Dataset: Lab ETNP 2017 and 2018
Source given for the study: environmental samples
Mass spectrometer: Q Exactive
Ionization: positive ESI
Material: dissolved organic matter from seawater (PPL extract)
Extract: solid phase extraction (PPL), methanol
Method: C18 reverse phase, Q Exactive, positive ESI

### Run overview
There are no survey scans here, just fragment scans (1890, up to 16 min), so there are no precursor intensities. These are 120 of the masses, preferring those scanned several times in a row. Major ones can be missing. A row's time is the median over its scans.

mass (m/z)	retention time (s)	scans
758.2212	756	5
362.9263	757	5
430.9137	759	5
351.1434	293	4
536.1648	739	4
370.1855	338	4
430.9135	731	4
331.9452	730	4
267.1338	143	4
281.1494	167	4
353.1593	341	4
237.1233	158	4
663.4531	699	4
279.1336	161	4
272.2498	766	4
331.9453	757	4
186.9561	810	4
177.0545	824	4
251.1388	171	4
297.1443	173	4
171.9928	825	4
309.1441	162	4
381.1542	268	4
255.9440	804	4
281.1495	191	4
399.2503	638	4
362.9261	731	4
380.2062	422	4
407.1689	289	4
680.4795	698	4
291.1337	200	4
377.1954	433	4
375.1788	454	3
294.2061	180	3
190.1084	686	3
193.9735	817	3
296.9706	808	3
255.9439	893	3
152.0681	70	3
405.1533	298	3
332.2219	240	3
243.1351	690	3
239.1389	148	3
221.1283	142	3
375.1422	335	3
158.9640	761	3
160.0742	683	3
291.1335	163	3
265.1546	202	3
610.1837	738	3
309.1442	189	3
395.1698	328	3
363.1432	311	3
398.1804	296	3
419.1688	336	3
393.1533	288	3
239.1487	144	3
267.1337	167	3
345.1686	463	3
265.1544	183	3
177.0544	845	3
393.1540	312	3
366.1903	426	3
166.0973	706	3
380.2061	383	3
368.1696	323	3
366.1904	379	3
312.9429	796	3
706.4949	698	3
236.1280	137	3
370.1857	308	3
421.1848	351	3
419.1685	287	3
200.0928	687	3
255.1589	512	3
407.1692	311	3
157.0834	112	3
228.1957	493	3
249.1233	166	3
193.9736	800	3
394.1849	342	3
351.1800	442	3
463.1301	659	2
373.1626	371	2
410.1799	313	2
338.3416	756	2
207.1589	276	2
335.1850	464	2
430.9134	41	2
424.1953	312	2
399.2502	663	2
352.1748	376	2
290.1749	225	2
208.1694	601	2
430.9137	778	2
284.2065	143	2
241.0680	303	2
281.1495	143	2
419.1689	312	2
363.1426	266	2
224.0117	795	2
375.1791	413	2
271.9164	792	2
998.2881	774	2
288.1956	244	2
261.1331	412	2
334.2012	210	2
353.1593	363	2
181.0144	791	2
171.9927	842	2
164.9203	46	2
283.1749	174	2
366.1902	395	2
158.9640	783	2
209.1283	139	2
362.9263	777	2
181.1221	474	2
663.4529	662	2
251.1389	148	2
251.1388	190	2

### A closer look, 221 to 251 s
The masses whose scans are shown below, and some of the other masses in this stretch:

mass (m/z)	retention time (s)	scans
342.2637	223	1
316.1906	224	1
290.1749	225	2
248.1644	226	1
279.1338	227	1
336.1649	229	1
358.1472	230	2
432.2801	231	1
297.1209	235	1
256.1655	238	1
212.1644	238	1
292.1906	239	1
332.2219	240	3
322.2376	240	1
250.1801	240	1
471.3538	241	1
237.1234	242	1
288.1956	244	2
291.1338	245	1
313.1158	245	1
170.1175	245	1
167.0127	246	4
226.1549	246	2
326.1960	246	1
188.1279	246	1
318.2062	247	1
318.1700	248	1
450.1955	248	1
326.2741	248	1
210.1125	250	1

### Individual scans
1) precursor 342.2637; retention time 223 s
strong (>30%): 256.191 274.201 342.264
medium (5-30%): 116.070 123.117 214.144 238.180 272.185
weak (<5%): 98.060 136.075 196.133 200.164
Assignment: Ion formula probably C19H36NO4+.
Fragment ions: 342.264: precursor; 274.201: C14H28NO4+ (loss of C5H8); 272.185: C14H26NO4+ (loss of C5H10); 256.191: C14H26NO3+ (loss of C5H10O); 238.180: C14H24NO2+; 214.144: C11H20NO3+; 200.164: C11H22NO2+; 196.133: C11H18NO2+; 136.075: C8H10NO+; 123.117: C9H15+; 116.070: C5H10NO2+

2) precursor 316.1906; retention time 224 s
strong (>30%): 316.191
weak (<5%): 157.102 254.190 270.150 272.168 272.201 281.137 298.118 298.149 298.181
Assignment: Tentatively Mitiglinide, O=C(O)C(CC(=O)N1CC2CCCCC2C1)Cc1ccccc1 (C19H25NO3, [M+H]+).
Fragment ions: 316.191: precursor; 298.181: C19H24NO2+ (loss of H2O); 272.201: C18H26NO+ (loss of CO2); 270.150: C17H20NO2+ (loss of C2H6O); 254.190: C18H24N+ (loss of CH2O3); 157.102: C12H13+
Chance of each structure for C19H25NO3 [M+H]+: Mitiglinide, O=C(O)C(CC(=O)N1CC2CCCCC2C1)Cc1ccccc1, p=53%; not listed, p=47%

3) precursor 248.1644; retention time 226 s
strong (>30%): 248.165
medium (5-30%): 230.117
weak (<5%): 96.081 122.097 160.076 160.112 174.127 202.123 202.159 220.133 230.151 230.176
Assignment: Likely formula C15H21NO2 ([M+H]+, ion C15H22NO2+).

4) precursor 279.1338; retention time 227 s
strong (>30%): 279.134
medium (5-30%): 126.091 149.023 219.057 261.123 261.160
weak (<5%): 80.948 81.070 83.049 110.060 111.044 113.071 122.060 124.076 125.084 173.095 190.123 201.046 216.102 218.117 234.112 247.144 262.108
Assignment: Ion formula probably C14H19N2O4+. A better scan would help confirm this.

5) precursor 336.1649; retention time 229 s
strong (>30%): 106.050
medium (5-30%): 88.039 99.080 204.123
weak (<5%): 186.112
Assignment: Ion formula C14H26NO8+; adduct and structure open.
Fragment ions: 204.123: C9H18NO4+; 186.112: C9H16NO3+; 106.050: C3H8NO3+; 99.080: C6H11O+; 88.039: C3H6NO2+

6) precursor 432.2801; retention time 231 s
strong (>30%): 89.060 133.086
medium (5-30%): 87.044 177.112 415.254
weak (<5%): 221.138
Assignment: [M+NH4]+ of C18H38O10, probably Nonaethylene glycol, OCCOCCOCCOCCOCCOCCOCCOCCOCCO. Class: Organooxygen compounds.
Fragment ions: 415.254: C18H39O10+ (loss of NH3); 177.112: C8H17O4+; 133.086: C6H13O3+; 89.060: C4H9O2+; 87.044: C4H7O2+
Chance of each structure for C18H38O10 [M+NH4]+: Nonaethylene glycol, OCCOCCOCCOCCOCCOCCOCCOCCOCCO, p=88%; not listed, p=12%

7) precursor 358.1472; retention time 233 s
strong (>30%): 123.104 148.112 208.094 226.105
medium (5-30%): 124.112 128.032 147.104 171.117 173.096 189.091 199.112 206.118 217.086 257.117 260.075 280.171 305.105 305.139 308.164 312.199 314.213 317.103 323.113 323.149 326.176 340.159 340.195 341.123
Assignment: Likely formula C14H25NO8 ([M+Na]+, ion C14H25NNaO8+). A better scan would help confirm this.
Fragment ions: 260.075: C8H15NNaO7+ (loss of C6H10O); 226.105: C9H17NNaO4+; 217.086: C13H13O3+; 208.094: C9H15NNaO3+; 206.118: C12H16NO2+; 189.091: C12H13O2+; 173.096: C12H13O+; 171.117: C13H15+; 148.112: C10H14N+; 147.104: C10H13N+•; 128.032: C3H7NNaO3+; 124.112: C8H14N+

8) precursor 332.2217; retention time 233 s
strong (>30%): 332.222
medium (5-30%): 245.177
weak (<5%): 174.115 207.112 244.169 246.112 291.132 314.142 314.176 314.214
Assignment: Ion formula probably C20H30NO3+.
Fragment ions: 332.222: precursor; 246.112: C14H16NO3+ (loss of C6H14); 245.177: C16H23NO+•

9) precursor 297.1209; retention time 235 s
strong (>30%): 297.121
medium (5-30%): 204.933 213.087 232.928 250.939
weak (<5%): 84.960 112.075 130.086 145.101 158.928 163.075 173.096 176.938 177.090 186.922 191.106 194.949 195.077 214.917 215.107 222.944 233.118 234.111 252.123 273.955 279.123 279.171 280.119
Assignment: Ion formula probably C15H18N2NaO3+. This ion alone may not settle the call.

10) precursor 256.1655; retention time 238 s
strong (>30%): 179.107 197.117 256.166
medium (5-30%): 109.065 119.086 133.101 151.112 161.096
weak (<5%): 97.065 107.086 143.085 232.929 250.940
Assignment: Ion formula probably C12H22N3O3+.
Fragment ions: 256.166: precursor; 197.117: C11H17O3+ (loss of CH5N3); 179.107: C11H15O2+ (loss of CH7N3O); 161.096: C11H13O+; 151.112: C10H15O+; 143.085: C11H11+; 133.101: C10H13+; 119.086: C9H11+; 109.065: C7H9O+

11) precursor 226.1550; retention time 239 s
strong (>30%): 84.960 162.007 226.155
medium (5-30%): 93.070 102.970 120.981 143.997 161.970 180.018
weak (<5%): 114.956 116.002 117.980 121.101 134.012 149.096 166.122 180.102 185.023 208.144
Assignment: Ion formula probably C11H20N3O2+. A better scan would help confirm this. Some main peaks are unassigned, so the spectrum may be mixed.

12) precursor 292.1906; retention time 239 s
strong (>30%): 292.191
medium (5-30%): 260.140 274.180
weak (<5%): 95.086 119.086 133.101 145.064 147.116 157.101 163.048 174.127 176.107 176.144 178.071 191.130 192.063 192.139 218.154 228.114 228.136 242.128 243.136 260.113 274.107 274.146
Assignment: Likely formula C17H25NO3 ([M+H]+, ion C17H26NO3+).
Fragment ions: 292.191: precursor; 274.180: C17H24NO2+ (loss of H2O); 260.140: C16H20O3+•; 228.114: C15H16O2+•; 218.154: C14H20NO+ (loss of C3H6O2); 192.139: C12H18NO+; 191.130: C12H17NO+•; 176.144: C12H18N+; 176.107: C11H14NO+; 174.127: C12H16N+; 157.101: C12H13+; 147.116: C11H15+; 145.064: C10H9O+; 133.101: C10H13+; 119.086: C9H11+; 95.086: C7H11+

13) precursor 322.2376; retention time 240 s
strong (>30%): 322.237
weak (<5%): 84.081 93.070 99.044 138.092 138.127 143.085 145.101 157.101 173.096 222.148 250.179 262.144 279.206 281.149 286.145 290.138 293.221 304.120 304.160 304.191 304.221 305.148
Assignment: Ion formula probably C19H32NO3+. A better scan would help confirm this.

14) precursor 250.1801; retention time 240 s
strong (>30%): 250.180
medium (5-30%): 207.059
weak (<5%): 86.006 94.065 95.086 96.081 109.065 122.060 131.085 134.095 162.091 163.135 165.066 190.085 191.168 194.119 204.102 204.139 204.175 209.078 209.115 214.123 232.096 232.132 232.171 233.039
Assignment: Ion formula C15H24NO2+; adduct and structure open. A better scan would help confirm this.

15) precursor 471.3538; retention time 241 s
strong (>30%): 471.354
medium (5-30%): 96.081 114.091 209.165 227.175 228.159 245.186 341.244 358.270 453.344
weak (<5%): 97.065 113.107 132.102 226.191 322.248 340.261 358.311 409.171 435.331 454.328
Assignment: [M+H]+ of C24H46N4O5, probably NCCCCCC(=O)NCCCCCC(=O)NCCCCCC(=O)NCCCCCC(=O)O. Class: Fatty Acyls.
Fragment ions: 471.354: precursor; 454.328: C24H44N3O5+ (loss of NH3); 453.344: C24H45N4O4+ (loss of H2O); 358.270: C18H36N3O4+; 341.244: C18H33N2O4+; 322.248: C18H32N3O2+; 245.186: C12H25N2O3+; 228.159: C12H22NO3+; 227.175: C12H23N2O2+; 226.191: C12H24N3O+; 209.165: C12H21N2O+; 132.102: C6H14NO2+; 114.091: C6H12NO+; 113.107: C6H13N2+; 97.065: C6H9O+; 96.081: C6H10N+
Chance of each structure for C24H46N4O5 [M+H]+: NCCCCCC(=O)NCCCCCC(=O)NCCCCCC(=O)NCCCCCC(=O)O, p=77%; not listed, p=23%

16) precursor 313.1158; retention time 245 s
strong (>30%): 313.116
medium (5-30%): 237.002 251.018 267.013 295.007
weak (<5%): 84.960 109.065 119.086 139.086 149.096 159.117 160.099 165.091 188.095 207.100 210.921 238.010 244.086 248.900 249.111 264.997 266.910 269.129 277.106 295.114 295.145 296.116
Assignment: Ion formula C15H18N2NaO4+; adduct and structure open. This ion alone may not settle the call.

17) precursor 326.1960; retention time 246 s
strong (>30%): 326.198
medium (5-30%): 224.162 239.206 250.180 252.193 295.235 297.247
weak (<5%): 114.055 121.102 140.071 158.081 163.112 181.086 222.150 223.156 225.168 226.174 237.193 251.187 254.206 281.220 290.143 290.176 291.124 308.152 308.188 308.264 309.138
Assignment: Ion formula probably C17H28NO5+.

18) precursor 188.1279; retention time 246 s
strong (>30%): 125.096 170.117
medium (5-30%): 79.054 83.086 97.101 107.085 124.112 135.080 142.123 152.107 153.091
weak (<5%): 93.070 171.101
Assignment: Tentatively 9-amino-9-oxononanoic acid, NC(=O)CCCCCCCC(=O)O (C9H17NO3, [M+H]+). Class: Fatty Acyls.
Fragment ions: 170.117: C9H16NO2+ (loss of H2O); 153.091: C9H13O2+ (loss of H2O + NH3); 152.107: C9H14NO+ (loss of 2 H2O); 142.123: C8H16NO+ (loss of CH2O2); 135.080: C9H11O+ (loss of 2 H2O + NH3); 125.096: C8H13O+ (loss of CH5NO2); 124.112: C8H14N+ (loss of CH2O2 + H2O); 107.085: C8H11+; 97.101: C7H13+ (loss of C2H5NO3); 93.070: C7H9+; 83.086: C6H11+; 79.054: C6H7+
Chance of each structure for C9H17NO3 [M+H]+: 9-amino-9-oxononanoic acid, NC(=O)CCCCCCCC(=O)O, p=53%; 8-amino-7-oxononanoic acid, CC(N)C(=O)CCCCCC(=O)O, p=7%; 8-amino-2-methyl-8-oxooctanoic acid, CC(CCCCCC(N)=O)C(=O)O, p=5%; not listed, p=35%

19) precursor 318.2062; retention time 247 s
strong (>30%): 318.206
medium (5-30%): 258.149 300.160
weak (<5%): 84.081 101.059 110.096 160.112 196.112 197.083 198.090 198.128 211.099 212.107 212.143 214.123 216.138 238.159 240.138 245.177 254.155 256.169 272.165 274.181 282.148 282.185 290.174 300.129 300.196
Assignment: Ion formula probably C19H28NO3+.
Fragment ions: 318.206: precursor; 300.196: C19H26NO2+ (loss of H2O); 290.174: C17H24NO3+ (loss of C2H4); 282.185: C19H24NO+ (loss of 2 H2O); 274.181: C17H24NO2+ (loss of C2H4O); 272.165: C17H22NO2+ (loss of C2H6O); 258.149: C16H20NO2+ (loss of C3H8O); 256.169: C17H22NO+ (loss of C2H6O2); 254.155: C17H20NO+; 245.177: C16H23NO+•; 240.138: C16H18NO+; 238.159: C17H20N+; 216.138: C14H18NO+; 214.123: C14H16NO+; 212.143: C15H18N+; 198.128: C14H16N+; 160.112: C11H14N+; 110.096: C7H12N+; 101.059: C5H9O2+; 84.081: C5H10N+

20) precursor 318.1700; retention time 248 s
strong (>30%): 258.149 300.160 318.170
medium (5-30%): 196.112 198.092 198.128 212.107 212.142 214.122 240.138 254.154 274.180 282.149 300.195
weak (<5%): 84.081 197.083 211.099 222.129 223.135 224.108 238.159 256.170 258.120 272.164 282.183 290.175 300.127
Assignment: Ion formula C18H24NO4+; adduct and structure open.
Fragment ions: 318.170: precursor; 300.160: C18H22NO3+ (loss of H2O); 282.149: C18H20NO2+ (loss of 2 H2O); 274.180: C17H24NO2+ (loss of CO2); 272.164: C17H22NO2+ (loss of CH2O2); 258.149: C16H20NO2+ (loss of C2H4O2); 256.170: C17H22NO+ (loss of CH2O3); 254.154: C17H20NO+ (loss of CH2O2 + H2O); 240.138: C16H18NO+ (loss of C2H6O3); 238.159: C17H20N+ (loss of CH4O4); 224.108: C15H14NO+; 214.122: C14H16NO+; 212.107: C14H14NO+; 198.128: C14H16N+; 198.092: C13H12NO+; 196.112: C14H14N+

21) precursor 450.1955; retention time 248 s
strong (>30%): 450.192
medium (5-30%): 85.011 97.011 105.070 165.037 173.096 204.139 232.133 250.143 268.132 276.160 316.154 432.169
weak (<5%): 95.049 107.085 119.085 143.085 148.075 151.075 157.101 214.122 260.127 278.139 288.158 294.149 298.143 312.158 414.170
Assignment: By mass alone: 157.101 C12H13+, 143.085 C11H11+, 119.085 C9H11+, 107.085 C8H11+, 105.070 C8H9+, 95.049 C6H7O+. Candidate ion formulas, none certain: C23H32NO6S+, score 0.11. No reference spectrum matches.

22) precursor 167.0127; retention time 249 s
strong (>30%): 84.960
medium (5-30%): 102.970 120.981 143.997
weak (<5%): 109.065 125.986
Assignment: Reads as inorganic or metal-containing ion.

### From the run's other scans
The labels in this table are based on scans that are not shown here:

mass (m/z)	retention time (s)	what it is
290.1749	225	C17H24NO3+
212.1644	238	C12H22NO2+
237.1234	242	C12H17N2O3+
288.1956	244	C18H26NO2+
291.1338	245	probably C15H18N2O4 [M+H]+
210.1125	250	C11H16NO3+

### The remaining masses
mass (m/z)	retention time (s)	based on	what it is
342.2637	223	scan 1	tentatively C19H36NO4+
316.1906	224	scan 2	tentatively Mitiglinide, C19H25NO3 [M+H]+
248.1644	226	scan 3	probably C15H21NO2 [M+H]+
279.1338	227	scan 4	tentatively C14H19N2O4+
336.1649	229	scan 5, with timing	probably [M+H]+ of the molecule that gives 358.1472 (C14H25NO8)
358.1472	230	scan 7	probably C14H25NO8 [M+Na]+
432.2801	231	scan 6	likely Nonaethylene glycol, C18H38O10 [M+NH4]+, usually a lab contaminant
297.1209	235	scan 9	tentatively C15H18N2NaO3+
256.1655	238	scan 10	tentatively C12H22N3O3+
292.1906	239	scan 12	probably C17H25NO3 [M+H]+
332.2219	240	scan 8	tentatively C20H30NO3+
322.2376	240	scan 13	tentatively C19H32NO3+
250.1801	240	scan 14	probably C15H24NO2+
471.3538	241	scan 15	likely NCCCCCC(=O)NCCCCCC(=O)NCCCCCC(=O)NCCCCCC(=O)O, C24H46N4O5 [M+H]+, usually a lab contaminant
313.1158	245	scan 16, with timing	probably [M+Na]+ of the molecule that gives 291.1338 (C15H18N2O4)
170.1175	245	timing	probably [M+H-H2O]+ of the molecule that gives 188.1279 (tentatively 9-amino-9-oxononanoic acid)
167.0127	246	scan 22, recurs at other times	probably an inorganic or metal-containing ion (perhaps background, or a peak's tail)
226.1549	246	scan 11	tentatively C11H20N3O2+ (the spectrum may be mixed)
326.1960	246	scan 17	tentatively C17H28NO5+
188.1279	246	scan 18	tentatively 9-amino-9-oxononanoic acid, C9H17NO3 [M+H]+
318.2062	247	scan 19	tentatively C19H28NO3+
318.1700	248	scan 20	C18H24NO4+
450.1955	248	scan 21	unknown
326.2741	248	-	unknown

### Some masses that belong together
- At 230 s, 2 masses probably come from one molecule, C14H25NO8: 358.1472 [M+Na]+ and 336.1649 [M+H]+.
- At 245 s, 2 masses probably come from one molecule, C15H18N2O4: 291.1338 [M+H]+ and 313.1158 [M+Na]+.
- At 246 s, 2 masses probably come from one molecule, tentatively 9-amino-9-oxononanoic acid (C9H17NO3): 188.1279 [M+H]+ and 170.1175 [M+H-H2O]+.